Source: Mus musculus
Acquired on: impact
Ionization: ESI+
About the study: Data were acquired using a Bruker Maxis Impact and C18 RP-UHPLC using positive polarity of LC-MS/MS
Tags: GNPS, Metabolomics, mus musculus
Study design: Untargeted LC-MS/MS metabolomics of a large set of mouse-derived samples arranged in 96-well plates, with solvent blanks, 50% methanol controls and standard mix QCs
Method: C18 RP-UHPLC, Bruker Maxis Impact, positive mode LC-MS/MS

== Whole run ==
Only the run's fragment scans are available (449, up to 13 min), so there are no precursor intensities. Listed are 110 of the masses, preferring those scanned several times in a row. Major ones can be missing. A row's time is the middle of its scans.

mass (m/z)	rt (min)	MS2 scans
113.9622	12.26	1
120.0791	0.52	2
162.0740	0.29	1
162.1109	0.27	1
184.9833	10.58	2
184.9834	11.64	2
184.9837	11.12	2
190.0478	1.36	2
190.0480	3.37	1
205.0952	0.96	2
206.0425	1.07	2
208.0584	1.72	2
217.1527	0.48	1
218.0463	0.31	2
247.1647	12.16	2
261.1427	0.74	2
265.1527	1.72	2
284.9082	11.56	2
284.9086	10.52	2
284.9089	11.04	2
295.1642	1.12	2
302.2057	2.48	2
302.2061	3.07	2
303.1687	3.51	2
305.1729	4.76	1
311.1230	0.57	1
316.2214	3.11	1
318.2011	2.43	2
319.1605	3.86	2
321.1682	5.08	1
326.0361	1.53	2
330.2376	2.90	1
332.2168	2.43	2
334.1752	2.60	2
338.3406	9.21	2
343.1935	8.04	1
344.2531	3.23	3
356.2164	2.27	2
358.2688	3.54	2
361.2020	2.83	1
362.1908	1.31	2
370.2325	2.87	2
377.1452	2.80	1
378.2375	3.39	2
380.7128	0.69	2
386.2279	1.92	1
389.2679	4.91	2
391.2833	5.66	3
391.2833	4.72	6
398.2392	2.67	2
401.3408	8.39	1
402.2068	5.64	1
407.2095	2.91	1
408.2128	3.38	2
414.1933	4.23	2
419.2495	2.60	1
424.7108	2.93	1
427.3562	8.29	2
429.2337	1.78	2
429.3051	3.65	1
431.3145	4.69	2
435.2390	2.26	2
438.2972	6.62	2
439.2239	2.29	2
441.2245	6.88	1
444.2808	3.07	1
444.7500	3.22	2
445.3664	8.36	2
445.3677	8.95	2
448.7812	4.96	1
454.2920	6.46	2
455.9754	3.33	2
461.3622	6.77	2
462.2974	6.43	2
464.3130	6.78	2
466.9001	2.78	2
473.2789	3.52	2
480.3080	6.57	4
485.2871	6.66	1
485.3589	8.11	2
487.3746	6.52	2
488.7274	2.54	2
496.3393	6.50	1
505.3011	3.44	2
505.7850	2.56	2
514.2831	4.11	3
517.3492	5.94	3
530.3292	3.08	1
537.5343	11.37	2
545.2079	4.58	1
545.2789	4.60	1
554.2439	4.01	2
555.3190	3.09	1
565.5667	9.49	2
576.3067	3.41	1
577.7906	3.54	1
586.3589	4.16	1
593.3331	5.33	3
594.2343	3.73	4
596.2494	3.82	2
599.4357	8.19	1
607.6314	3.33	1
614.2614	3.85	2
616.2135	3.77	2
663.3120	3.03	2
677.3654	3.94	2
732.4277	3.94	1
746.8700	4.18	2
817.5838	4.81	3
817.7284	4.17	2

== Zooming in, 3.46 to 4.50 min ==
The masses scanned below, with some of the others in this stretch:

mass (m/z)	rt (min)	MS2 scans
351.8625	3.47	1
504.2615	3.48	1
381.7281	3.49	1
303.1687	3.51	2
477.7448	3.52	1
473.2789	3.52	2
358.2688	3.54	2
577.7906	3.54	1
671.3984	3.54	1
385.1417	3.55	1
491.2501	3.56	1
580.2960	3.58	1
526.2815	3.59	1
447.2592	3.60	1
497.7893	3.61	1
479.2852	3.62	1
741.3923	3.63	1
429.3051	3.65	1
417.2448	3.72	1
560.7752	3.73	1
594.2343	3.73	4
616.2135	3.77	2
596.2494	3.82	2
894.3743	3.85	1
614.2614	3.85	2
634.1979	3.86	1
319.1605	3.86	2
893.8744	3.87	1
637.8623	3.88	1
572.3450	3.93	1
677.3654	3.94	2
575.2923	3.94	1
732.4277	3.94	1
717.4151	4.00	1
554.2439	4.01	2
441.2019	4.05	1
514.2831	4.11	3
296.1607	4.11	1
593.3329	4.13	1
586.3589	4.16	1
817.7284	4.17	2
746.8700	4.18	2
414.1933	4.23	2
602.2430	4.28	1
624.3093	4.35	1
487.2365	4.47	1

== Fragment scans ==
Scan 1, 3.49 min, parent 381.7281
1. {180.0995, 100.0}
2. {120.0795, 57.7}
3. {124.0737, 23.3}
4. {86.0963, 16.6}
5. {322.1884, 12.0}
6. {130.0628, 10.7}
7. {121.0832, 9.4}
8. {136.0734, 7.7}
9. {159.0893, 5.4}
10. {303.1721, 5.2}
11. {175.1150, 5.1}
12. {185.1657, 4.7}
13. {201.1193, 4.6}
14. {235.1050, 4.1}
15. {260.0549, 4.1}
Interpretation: By mass alone: 120.0795 C8H10N+, 86.0963 C5H12N+. Possible markers: 120.0795 (phenylalanine immonium), 86.0963 (leucine or isoleucine immonium).

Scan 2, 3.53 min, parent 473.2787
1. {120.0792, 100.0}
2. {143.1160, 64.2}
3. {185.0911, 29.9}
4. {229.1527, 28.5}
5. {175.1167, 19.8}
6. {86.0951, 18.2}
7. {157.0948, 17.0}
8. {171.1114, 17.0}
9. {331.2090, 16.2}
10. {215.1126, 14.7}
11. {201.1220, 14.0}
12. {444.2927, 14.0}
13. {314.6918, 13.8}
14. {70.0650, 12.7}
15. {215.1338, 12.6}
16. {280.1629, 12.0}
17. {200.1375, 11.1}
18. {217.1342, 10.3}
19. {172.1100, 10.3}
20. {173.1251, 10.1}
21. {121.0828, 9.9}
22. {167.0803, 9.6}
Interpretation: Likely formula C22H40N4O5S ([M+H]+, ion C22H41N4O5S+). A better scan would help confirm this.
Assigned peaks: 280.1629 C14H22N3O3+; 229.1527 C11H21N2O3+; 217.1342 C10H21N2OS+; 215.1126 C8H15N4O3+; 201.1220 C9H17N2O3+; 200.1375 C9H18N3O2+; 185.0911 C8H13N2O3+; 175.1167 C6H15N4O2+; 173.1251 C8H17N2O2+; 172.1100 C12H14N+; 171.1114 C8H15N2O2+; 167.0803 C8H11N2O2+; 157.0948 C7H13N2O2+; 143.1160 C7H15N2O+; 120.0792 C8H10N+; 86.0951 C5H12N+; 70.0650 C4H8N+

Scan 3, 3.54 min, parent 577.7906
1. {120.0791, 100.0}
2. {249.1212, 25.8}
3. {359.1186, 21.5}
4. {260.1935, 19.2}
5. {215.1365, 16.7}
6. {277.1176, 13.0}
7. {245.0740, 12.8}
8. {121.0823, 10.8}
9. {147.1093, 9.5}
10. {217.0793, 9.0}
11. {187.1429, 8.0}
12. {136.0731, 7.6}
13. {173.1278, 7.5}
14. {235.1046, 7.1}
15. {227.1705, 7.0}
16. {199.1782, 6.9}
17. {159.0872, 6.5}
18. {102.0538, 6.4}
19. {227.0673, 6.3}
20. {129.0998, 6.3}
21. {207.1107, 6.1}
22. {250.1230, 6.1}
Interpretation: By mass alone: 102.0538 C4H8NO2+.

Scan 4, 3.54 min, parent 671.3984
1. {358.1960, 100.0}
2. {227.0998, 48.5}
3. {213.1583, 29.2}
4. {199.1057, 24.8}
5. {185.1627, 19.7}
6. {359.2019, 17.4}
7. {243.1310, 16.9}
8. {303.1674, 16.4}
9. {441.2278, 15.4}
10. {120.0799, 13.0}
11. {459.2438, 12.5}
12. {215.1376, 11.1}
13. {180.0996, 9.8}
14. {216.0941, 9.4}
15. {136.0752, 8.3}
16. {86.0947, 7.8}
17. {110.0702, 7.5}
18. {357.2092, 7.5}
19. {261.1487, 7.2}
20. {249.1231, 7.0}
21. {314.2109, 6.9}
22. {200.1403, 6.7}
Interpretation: Likely formula C31H54N6O10 ([M+H]+, ion C31H55N6O10+).
Assigned peaks: 459.2438 C20H35N4O8+; 303.1674 C17H23N2O3+; 215.1376 C10H19N2O3+; 213.1583 C11H21N2O2+; 200.1403 C14H18N+; 199.1057 C9H15N2O3+; 185.1627 C10H21N2O+; 180.0996 C10H14NO2+; 136.0752 C8H10NO+; 120.0799 C8H10N+; 110.0702 C5H8N3+; 86.0947 C5H12N+

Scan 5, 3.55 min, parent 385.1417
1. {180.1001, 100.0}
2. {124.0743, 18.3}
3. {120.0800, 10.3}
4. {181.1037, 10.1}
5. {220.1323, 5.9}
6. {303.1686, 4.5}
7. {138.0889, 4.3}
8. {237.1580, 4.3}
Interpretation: By mass alone: 120.0800 C8H10N+. Tentative formulas, best first: C17H25N2O6S+, score 0.17.

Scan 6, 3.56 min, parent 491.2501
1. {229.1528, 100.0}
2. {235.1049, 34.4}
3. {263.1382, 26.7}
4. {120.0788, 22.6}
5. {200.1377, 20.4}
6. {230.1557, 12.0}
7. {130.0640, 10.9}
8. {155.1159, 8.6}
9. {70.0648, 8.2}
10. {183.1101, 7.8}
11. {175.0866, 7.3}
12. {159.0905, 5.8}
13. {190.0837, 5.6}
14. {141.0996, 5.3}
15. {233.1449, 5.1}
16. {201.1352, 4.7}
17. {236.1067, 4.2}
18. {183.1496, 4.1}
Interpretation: Likely formula C24H34N4O7 ([M+H]+, ion C24H35N4O7+).
Assigned peaks: 235.1049 C12H15N2O3+; 229.1528 C11H21N2O3+; 201.1352 C13H17N2+; 200.1377 C9H18N3O2+; 190.0837 C11H12NO2+; 183.1101 C9H15N2O2+; 159.0905 C10H11N2+; 155.1159 C8H15N2O+; 141.0996 C7H13N2O+; 130.0640 C9H8N+; 120.0788 C8H10N+; 70.0648 C4H8N+
Possible structures for C24H34N4O7 [M+H]+ (probability): 0.15 CCC(C)C(NC(=O)C1CCCN1C(=O)C(Cc1ccccc1)NC(=O)C(N)CC(=O)O)C(=O)O (in silico); 0.06 CC(C)CC(NC(=O)C1CCCN1C(=O)C(Cc1ccccc1)NC(=O)C(N)CC(=O)O)C(=O)O (in silico); 0.79 none of these

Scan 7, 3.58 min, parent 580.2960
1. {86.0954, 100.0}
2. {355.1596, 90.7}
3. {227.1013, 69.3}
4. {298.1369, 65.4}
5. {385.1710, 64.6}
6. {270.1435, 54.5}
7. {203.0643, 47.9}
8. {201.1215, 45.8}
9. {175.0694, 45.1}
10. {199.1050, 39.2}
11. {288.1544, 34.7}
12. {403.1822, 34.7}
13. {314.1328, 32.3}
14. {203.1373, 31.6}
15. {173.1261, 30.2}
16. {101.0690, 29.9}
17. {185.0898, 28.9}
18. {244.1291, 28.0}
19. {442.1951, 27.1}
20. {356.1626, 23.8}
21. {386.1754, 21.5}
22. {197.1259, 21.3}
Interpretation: By mass alone: 101.0690 C4H9N2O+, 86.0954 C5H12N+. Possible markers: 86.0954 (leucine or isoleucine immonium).

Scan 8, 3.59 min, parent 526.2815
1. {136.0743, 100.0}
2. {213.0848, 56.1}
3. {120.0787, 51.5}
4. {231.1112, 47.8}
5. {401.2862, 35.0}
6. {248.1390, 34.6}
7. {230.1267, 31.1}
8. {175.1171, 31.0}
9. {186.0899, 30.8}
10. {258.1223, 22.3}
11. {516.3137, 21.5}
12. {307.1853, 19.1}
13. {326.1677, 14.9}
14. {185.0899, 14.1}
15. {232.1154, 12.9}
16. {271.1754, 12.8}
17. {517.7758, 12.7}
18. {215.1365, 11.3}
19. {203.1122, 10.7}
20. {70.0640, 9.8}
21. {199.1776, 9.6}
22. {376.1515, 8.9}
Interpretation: By mass alone: 70.0640 C4H8N+.

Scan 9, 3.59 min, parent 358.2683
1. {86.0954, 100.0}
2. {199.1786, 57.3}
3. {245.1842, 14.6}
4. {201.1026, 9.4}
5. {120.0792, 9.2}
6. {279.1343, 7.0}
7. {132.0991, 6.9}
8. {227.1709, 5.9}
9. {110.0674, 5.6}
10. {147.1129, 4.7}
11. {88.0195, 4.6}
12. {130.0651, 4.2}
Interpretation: Likely formula C18H35N3O4 ([M+H]+, ion C18H36N3O4+).
Assigned peaks: 245.1842 C12H25N2O3+; 199.1786 C11H23N2O+; 132.0991 C6H14NO2+; 120.0792 C8H10N+; 86.0954 C5H12N+
Possible structures for C18H35N3O4 [M+H]+ (probability): 0.15 Leu-leu-leu, CC(C)CC(N)C(=O)NC(CC(C)C)C(=O)NC(CC(C)C)C(=O)O; 0.04 Ile-Ile-Ile, CCC(C)C(N)C(=O)NC(C(=O)NC(C(=O)O)C(C)CC)C(C)CC; 0.81 none of these

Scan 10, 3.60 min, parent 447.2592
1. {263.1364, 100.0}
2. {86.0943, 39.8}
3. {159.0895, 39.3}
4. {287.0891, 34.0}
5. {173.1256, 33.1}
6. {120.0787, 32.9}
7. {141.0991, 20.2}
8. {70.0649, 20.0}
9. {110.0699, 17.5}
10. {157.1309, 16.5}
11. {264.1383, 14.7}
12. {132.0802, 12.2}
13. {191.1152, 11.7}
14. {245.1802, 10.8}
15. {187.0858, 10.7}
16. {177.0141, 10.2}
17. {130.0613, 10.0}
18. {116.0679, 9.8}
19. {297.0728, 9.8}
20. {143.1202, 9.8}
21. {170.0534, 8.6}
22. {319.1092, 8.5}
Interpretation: Best ion formula, uncertain: C23H35N4O5+.
Assigned peaks: 287.0891 C16H15O5+; 263.1364 C14H19N2O3+; 191.1152 C11H15N2O+; 187.0858 C11H11N2O+; 173.1256 C8H17N2O2+; 170.0534 C6H8N3O3+; 159.0895 C10H11N2+; 157.1309 C8H17N2O+; 132.0802 C9H10N+; 120.0787 C8H10N+; 110.0699 C5H8N3+; 86.0943 C5H12N+; 70.0649 C4H8N+

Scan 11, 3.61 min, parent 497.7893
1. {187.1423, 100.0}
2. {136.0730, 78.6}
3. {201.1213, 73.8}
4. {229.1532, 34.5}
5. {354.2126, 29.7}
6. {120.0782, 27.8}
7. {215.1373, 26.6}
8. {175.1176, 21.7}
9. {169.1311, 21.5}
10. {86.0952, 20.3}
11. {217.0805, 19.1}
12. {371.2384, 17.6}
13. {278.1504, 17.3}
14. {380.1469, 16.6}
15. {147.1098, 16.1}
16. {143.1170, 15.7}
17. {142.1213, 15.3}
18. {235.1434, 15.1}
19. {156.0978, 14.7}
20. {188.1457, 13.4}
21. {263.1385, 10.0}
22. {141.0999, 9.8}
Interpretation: By mass alone: 147.1098 C6H15N2O2+, 86.0952 C5H12N+. Possible markers: 86.0952 (leucine or isoleucine immonium).

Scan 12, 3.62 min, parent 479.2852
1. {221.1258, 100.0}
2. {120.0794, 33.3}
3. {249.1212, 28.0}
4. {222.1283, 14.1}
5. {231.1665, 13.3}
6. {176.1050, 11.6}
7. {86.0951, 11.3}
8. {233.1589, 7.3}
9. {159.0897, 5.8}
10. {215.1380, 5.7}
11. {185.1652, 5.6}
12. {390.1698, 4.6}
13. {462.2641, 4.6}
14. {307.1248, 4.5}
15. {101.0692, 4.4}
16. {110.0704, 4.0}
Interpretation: Best ion formula, uncertain: C24H39N4O6+.
Assigned peaks: 307.1248 C15H19N2O5+; 249.1212 C13H17N2O3+; 233.1589 C9H21N4O3+; 231.1665 C11H23N2O3+; 221.1258 C12H17N2O2+; 215.1380 C10H19N2O3+; 176.1050 C11H14NO+; 159.0897 C10H11N2+; 120.0794 C8H10N+; 110.0704 C5H8N3+; 101.0692 C4H9N2O+; 86.0951 C5H12N+

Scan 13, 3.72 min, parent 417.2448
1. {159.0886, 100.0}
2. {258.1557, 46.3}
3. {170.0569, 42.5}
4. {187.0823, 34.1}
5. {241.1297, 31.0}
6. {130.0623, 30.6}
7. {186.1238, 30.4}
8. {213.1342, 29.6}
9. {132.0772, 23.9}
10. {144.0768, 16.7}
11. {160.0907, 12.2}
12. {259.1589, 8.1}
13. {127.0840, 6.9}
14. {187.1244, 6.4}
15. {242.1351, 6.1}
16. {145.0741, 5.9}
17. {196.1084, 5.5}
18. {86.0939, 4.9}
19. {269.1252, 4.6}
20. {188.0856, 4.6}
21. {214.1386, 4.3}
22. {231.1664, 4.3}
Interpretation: [M+H]+ of C22H32N4O4; a weak lead is CC(C)CC(NC(=O)C(NC(=O)C(N)Cc1c[nH]c2ccccc12)C(C)C)C(=O)O or something close to it. A better scan would help confirm this.
Assigned peaks: 269.1252 C16H17N2O2+; 258.1557 C15H20N3O+; 241.1297 C15H17N2O+; 231.1664 C11H23N2O3+; 196.1084 C14H14N+; 159.0886 C10H11N2+; 145.0741 C9H9N2+; 127.0840 C6H11N2O+
Possible structures for C22H32N4O4 [M+H]+ (probability): 0.19 CC(C)CC(NC(=O)C(NC(=O)C(N)Cc1c[nH]c2ccccc12)C(C)C)C(=O)O; 0.05 CCC(C)C(NC(=O)C(NC(=O)C(N)Cc1c[nH]c2ccccc12)C(C)C)C(=O)O; 0.76 none of these

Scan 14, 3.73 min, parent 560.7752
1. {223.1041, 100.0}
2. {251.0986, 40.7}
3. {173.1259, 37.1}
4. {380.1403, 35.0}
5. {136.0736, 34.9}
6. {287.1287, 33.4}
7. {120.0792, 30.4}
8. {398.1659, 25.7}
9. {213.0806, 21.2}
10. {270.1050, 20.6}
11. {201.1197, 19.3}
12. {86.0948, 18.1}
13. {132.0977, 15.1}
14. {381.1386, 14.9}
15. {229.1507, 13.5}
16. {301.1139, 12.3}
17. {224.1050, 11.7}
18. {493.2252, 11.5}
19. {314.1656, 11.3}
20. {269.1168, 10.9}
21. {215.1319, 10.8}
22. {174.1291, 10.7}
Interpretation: By mass alone: 120.0792 C8H10N+, 86.0948 C5H12N+. Possible markers: 120.0792 (phenylalanine immonium), 86.0948 (leucine or isoleucine immonium).

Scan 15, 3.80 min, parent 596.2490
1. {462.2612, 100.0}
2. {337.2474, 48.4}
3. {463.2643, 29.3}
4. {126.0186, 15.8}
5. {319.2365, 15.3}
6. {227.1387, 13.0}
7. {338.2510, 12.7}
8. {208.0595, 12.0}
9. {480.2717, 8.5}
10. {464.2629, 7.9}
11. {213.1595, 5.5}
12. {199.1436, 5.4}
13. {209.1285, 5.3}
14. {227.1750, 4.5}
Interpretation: [M+H]+ of C26H45NO10S2; a weak lead is 3-Sulfocholyltaurine, CC(CCC(=O)NCCS(=O)(=O)O)C1CCC2C3C(O)CC4CC(OS(=O)(=O)O)CCC4(C)C3CC(O)C12C or something close to it. Class: Steroids and steroid derivatives.
Assigned peaks: 480.2717 C22H42NO10+; 462.2612 C22H40NO9+; 337.2474 C24H33O+; 319.2365 C24H31+; 227.1750 C17H23+; 227.1387 C16H19O+; 209.1285 C16H17+; 208.0595 C10H10NO4+
Possible structures for C26H45NO10S2 [M+H]+ (probability): 0.40 3-Sulfocholyltaurine, CC(CCC(=O)NCCS(=O)(=O)O)C1CCC2C3C(O)CC4CC(OS(=O)(=O)O)CCC4(C)C3CC(O)C12C; 0.13 CC(CCC(=O)NCCS(=O)(=O)O)C1CCC2C3C(OS(=O)(=O)O)CC4CC(O)CCC4(C)C3CC(O)C12C; 0.06 CC(CCC(=O)NCCS(=O)(=O)O)C1CCC2C3C(OS(=O)(=O)O)C(O)C4CC(O)CCC4(C)C3CCC12C; 0.41 none of these

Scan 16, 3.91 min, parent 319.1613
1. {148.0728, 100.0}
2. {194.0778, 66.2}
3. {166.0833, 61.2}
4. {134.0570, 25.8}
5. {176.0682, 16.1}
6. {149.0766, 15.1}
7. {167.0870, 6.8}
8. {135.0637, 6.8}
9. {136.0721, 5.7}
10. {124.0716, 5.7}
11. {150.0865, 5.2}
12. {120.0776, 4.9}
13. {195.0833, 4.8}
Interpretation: Likely formula C17H22N2O4 ([M+H]+, ion C17H23N2O4+). A better scan would help confirm this.
Assigned peaks: 194.0778 C10H12NO3+; 176.0682 C10H10NO2+; 166.0833 C9H12NO2+; 148.0728 C9H10NO+; 135.0637 C5H11O4+

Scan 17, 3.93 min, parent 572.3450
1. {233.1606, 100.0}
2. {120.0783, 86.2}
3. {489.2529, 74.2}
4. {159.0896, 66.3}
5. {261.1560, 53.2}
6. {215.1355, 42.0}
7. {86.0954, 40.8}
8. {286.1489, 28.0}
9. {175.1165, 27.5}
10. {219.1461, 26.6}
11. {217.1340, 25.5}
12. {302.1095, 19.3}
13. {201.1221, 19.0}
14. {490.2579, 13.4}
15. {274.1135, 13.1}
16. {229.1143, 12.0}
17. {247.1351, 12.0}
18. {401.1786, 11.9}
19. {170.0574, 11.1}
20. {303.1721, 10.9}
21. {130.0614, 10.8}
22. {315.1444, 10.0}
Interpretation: Likely formula C27H49N5O6S ([M+H]+, ion C27H50N5O6S+). A better scan would help confirm this.
Assigned peaks: 401.1786 C17H29N4O5S+; 315.1444 C13H23N4O3S+; 261.1560 C15H21N2O2+; 247.1351 C12H23O3S+; 219.1461 C13H19N2O+; 217.1340 C10H21N2OS+; 215.1355 C10H19N2O3+; 201.1221 C9H17N2O3+; 175.1165 C6H15N4O2+; 159.0896 C10H11N2+; 120.0783 C8H10N+; 86.0954 C5H12N+

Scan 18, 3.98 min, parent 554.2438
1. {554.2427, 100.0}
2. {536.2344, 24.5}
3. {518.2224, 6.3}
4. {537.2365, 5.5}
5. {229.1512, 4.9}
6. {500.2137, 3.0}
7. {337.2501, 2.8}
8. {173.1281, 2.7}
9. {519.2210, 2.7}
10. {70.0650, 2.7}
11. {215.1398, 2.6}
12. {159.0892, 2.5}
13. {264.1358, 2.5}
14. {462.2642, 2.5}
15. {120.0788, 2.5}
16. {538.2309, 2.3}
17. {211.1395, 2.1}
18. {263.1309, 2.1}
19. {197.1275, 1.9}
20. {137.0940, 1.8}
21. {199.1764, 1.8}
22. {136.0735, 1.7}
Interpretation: By mass alone: 70.0650 C4H8N+. Tentative formulas, best first: C27H35F3N3O6+, score 0.11.

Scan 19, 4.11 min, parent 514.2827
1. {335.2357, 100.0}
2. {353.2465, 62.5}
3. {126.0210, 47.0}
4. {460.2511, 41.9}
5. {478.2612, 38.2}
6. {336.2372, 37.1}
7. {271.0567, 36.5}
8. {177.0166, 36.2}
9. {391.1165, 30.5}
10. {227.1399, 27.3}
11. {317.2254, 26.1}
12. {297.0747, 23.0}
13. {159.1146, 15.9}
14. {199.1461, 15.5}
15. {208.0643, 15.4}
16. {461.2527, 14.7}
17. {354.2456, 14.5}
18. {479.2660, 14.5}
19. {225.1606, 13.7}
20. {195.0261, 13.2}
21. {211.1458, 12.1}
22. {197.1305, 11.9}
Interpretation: [M+H]+ of C26H43NO7S; best candidate, uncertain: 7-oxo-taurodeoxycholate, CC(CCC(=O)NCCS(=O)(=O)O)C1CCC2C3C(=O)CC4CC(O)CCC4(C)C3CC(O)C12C.
Assigned peaks: 354.2456 C16H36NO7+; 297.0747 C14H17O5S+; 227.1399 C16H19O+; 225.1606 C17H21+; 211.1458 C16H19+; 199.1461 C15H19+; 197.1305 C15H17+; 195.0261 C9H7O5+; 177.0166 C9H5O4+; 159.1146 C12H15+; 126.0210 C2H8NO3S+
Possible structures for C26H43NO7S [M+H]+ (probability): 0.68 7-oxo-taurodeoxycholate, CC(CCC(=O)NCCS(=O)(=O)O)C1CCC2C3C(=O)CC4CC(O)CCC4(C)C3CC(O)C12C; 0.32 none of these

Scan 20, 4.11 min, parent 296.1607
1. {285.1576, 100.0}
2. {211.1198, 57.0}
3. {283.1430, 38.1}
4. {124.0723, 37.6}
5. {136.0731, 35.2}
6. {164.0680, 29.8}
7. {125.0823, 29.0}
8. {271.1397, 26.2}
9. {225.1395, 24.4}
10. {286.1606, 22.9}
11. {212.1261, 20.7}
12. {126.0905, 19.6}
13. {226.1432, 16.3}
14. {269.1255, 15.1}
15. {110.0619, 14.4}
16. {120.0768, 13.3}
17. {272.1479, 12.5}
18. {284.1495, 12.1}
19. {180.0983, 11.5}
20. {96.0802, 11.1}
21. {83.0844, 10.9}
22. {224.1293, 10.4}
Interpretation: By mass alone: 96.0802 C6H10N+, 83.0844 C6H11+.

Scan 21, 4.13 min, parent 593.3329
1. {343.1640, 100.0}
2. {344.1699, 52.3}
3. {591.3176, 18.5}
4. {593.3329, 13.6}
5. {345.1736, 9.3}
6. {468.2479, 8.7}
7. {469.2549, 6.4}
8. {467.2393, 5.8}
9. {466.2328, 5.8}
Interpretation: Likely formula C33H44N4O6 ([M+H]+, ion C33H45N4O6+). Class: Tetrapyrroles and derivatives.
Assigned peaks: 593.3329 precursor; 469.2549 C28H37O6+; 467.2393 C28H35O6+; 466.2328 C31H32NO3+; 344.1699 C22H22N3O+
Possible structures for C33H44N4O6 [M+H]+ (probability): 0.12 CCC1=C(C)C(=O)NC1CC1=NC(=Cc2[nH]c(CC3NC(=O)C(CC)C3C)c(C)c2CCC(=O)O)C(CCC(=O)O)=C1C (in silico); 0.04 CCC=C(C)C(Cc1[nH]c(C=C2N=C(CC3NC(=O)C(C)=C3CC)C(C)=C2CCC(=O)O)c(CCC(=O)O)c1C)NC=O; 0.84 none of these

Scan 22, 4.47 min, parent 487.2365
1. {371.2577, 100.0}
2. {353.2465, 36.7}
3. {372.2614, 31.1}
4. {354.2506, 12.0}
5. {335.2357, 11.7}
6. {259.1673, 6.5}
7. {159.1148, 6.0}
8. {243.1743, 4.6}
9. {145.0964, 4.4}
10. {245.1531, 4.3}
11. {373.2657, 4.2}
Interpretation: Best ion formula, uncertain: C24H39O8S+.
Assigned peaks: 371.2577 C21H39O3S+; 335.2357 C21H35OS+; 259.1673 C17H23O2+; 245.1531 C13H25O2S+; 243.1743 C14H27OS+; 159.1148 C12H15+
Possible structures for C24H38O8S [M+H]+ (probability): 0.22 CC(CCC(=O)O)C1CCC2C3C(OS(=O)(=O)O)CC4CC(=O)CCC4(C)C3CC(O)C12C; 0.03 CC(CCC(=O)O)C1CCC2C3C(O)C=C4CC(OS(=O)(=O)O)CCC4(C)C3CC(O)C12C (in silico); 0.75 none of these

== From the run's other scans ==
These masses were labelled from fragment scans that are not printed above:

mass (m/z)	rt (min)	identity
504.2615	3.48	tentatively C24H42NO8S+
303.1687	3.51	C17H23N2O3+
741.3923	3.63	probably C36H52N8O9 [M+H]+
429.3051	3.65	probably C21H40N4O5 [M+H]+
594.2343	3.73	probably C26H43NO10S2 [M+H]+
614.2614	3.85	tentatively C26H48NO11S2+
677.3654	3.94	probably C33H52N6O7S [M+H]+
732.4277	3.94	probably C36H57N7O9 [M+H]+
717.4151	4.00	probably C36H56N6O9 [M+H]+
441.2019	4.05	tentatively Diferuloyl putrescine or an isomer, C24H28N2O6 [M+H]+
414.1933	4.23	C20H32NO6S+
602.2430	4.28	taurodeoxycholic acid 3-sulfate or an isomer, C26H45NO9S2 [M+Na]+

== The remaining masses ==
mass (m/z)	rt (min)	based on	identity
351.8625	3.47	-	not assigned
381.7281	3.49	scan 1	not assigned
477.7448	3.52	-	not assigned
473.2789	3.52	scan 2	probably C22H40N4O5S [M+H]+
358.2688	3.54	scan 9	probably C18H35N3O4 [M+H]+
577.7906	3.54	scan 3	not assigned
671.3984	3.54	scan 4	probably C31H54N6O10 [M+H]+
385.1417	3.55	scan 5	not assigned
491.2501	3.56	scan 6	probably C24H34N4O7 [M+H]+
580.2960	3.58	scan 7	not assigned
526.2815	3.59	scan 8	not assigned
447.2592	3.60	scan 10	tentatively C23H35N4O5+
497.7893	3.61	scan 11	not assigned
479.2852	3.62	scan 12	tentatively C24H39N4O6+
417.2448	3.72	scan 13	tentatively CC(C)CC(NC(=O)C(NC(=O)C(N)Cc1c[nH]c2ccccc12)C(C)C)C(=O)O or an isomer, C22H32N4O4 [M+H]+
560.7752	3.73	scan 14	not assigned
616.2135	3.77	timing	probably [M+Na]+ of the molecule that gives 594.2343 (C26H43NO10S2)
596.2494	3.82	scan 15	tentatively 3-Sulfocholyltaurine or an isomer, C26H45NO10S2 [M+H]+
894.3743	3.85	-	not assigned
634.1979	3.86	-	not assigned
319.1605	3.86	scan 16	probably C17H22N2O4 [M+H]+
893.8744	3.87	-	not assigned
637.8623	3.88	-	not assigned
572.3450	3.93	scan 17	probably C27H49N5O6S [M+H]+
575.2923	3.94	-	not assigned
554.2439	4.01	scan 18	not assigned
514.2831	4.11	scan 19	tentatively 7-oxo-taurodeoxycholate, C26H43NO7S [M+H]+
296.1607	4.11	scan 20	not assigned
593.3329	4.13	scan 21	probably C33H44N4O6 [M+H]+
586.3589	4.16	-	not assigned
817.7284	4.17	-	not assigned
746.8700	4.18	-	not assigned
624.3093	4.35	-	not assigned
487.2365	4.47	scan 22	tentatively C24H39O8S+

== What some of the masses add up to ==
- At 3.73 min, 2 masses probably come from one molecule, C26H43NO10S2: 594.2343 [M+H]+ and 616.2135 [M+Na]+.